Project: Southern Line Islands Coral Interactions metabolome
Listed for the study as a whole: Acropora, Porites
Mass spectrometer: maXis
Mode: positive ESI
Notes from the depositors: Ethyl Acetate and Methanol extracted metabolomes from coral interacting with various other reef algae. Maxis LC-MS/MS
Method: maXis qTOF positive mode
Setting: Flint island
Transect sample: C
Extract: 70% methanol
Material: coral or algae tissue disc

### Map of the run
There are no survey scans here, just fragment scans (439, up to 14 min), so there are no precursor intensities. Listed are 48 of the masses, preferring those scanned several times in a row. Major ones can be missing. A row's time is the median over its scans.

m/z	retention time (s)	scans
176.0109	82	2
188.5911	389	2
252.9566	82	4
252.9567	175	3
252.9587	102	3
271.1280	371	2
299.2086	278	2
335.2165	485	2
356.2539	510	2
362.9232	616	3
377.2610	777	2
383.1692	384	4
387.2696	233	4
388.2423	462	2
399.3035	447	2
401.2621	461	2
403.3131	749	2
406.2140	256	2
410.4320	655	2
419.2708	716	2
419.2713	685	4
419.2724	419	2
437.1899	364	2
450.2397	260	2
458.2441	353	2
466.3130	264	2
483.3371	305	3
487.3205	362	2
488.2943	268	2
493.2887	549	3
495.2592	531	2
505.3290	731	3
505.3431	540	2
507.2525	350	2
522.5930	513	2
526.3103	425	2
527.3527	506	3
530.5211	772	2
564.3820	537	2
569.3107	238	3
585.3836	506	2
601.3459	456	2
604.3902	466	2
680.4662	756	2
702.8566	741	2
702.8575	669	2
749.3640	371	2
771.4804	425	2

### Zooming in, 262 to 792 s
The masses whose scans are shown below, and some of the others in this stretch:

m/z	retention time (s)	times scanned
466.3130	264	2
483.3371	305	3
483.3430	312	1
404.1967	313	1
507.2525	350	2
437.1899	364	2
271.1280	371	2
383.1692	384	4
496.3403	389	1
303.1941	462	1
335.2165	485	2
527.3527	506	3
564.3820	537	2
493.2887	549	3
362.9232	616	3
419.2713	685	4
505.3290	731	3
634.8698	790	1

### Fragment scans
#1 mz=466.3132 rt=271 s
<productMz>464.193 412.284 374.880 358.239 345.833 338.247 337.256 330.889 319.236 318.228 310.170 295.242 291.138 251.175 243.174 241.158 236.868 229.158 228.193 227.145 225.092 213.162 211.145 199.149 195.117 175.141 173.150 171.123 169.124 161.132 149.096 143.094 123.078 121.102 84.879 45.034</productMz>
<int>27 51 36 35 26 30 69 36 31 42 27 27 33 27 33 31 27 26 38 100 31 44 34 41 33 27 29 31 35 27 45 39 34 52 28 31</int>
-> Tentatively glycocholic acid, CC(CCC(=O)NCC(=O)O)C1CCC2C3C(O)CC4CC(O)CCC4(C)C3CC(O)C12C or a related isomer (C26H43NO6, [M+H]+). Estimated probability 0.58.
Assigned peaks: 412.284 C26H38NO3+ | 338.247 C23H32NO+ | 318.228 C16H32NO5+ | 243.174 C17H23O+ | 241.158 C17H21O+ | 229.158 C16H21O+ | 228.193 C13H26NO2+ | 227.145 C16H19O+ | 225.092 C15H13O2+ | 213.162 C16H21+ | 199.149 C15H19+ | 195.117 C15H15+ | 169.124 C10H17O2+ | 161.132 C12H17+ | 149.096 C10H13O+ | 121.102 C9H13+ | 45.034 C2H5O+

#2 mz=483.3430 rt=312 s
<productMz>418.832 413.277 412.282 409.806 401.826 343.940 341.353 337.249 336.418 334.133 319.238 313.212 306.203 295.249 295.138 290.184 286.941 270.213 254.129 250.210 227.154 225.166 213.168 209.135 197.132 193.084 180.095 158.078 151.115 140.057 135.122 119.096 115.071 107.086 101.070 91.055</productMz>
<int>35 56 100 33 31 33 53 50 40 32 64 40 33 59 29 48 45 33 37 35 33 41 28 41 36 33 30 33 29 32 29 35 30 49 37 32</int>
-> Best ion formula, uncertain: C26H47N2O6+. Estimated probability 0.58.
Assigned peaks: 412.282 C26H38NO3+ | 313.212 C16H29N2O4+ | 227.154 C15H19N2+ | 225.166 C17H21+ | 209.135 C16H17+ | 197.132 C15H17+ | 107.086 C8H11+ | 101.070 C4H9N2O+ | 91.055 C7H7+
Candidates for C26H43NO6 [M+NH4]+, with the chance of each: CC(CCC(=O)NCC(=O)O)C1CCC2C3CC(O)C4CC(O)CCC4(C)C3CC(O)C12C: 0.13 | glycocholic acid, CC(CCC(=O)NCC(=O)O)C1CCC2C3C(O)CC4CC(O)CCC4(C)C3CC(O)C12C: 0.10 | glycohyocholic acid, CC(CCC(=O)NCC(=O)O)C1CCC2C3C(O)C(O)C4CC(O)CCC4(C)C3CCC12C: 0.05 | CC(CCC(=O)NCC(=O)O)C1CCC2C3(O)CCC4CC(O)CCC4(C)C3CC(O)C12C: 0.04 | CC(CCC(=O)O)C1CCC2C3C(O)CC4CC(OC(=O)CN)CCC4(C)C3CC(O)C12C: 0.03 | not listed: 0.65

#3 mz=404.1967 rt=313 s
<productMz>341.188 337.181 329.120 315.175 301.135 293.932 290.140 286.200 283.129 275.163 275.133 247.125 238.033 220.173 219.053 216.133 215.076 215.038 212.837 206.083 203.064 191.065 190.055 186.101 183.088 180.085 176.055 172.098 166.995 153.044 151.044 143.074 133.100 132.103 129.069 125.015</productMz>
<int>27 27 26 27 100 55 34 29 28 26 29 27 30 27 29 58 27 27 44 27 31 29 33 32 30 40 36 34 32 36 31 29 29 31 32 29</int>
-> Best ion formula, uncertain: C21H27FN3O4+. Estimated probability 0.56.
Assigned peaks: 337.181 C19H26FO4+ | 329.120 C19H18FO4+ | 290.140 C16H20NO4+ | 247.125 C14H16FN2O+ | 216.133 C9H18N3O3+ | 186.101 C11H12N3+ | 172.098 C8H14NO3+ | 133.100 C10H13+ | 132.103 C6H14NO2+ | 129.069 C10H9+ | 125.015 C5H2FN2O+
Candidates for C21H26FN3O4 [M+H]+, with the chance of each: premafloxacin, CNC(C)C1CCN(c2c(F)cc3c(=O)c(C(=O)O)cn(C4CC4)c3c2OC)C1: 0.33 | not listed: 0.67

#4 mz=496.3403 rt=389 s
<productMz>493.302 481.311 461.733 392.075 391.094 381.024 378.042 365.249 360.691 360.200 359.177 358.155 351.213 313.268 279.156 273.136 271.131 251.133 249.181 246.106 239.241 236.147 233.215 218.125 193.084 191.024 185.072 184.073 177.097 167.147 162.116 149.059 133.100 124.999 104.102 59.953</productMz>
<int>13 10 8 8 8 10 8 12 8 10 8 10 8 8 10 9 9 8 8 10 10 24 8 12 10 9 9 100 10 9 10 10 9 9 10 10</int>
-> Best ion formula, uncertain: C24H51NO7P+. Estimated probability 0.86.
Assigned peaks: 193.084 C11H13O3+ | 184.073 C5H15NO4P+ | 149.059 C9H9O2+ | 133.100 C10H13+ | 124.999 C2H6O4P+

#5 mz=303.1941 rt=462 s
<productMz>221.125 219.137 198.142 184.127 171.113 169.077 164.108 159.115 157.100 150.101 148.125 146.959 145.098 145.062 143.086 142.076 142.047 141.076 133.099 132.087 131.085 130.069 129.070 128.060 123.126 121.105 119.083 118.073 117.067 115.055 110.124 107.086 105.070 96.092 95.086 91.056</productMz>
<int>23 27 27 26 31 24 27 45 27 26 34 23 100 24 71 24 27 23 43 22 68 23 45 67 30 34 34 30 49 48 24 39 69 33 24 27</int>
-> Best ion formula, uncertain: C19H27O3+. Some main peaks are unassigned, so the spectrum may be mixed.

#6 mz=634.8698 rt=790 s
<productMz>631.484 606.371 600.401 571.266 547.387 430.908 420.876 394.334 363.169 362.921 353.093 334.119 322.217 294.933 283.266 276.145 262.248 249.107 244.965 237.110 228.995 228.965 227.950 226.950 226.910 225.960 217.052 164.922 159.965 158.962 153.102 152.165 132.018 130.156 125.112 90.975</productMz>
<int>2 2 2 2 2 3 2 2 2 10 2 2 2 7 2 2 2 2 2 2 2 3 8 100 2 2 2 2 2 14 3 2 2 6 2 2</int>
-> Likely inorganic or metal-containing ion. Estimated probability 0.80.

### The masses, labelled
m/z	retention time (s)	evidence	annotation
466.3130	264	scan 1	tentatively glycocholic acid or an isomer, C26H43NO6 [M+H]+
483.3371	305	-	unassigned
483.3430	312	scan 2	tentatively C26H47N2O6+
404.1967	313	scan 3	tentatively C21H27FN3O4+
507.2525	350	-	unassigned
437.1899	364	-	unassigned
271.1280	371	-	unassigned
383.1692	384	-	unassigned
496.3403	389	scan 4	tentatively C24H51NO7P+
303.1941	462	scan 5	tentatively C19H27O3+ (the spectrum may be mixed)
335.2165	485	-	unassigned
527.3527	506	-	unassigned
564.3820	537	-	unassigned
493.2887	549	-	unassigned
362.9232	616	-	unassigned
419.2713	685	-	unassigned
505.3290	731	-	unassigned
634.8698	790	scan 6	probably an inorganic or metal-containing ion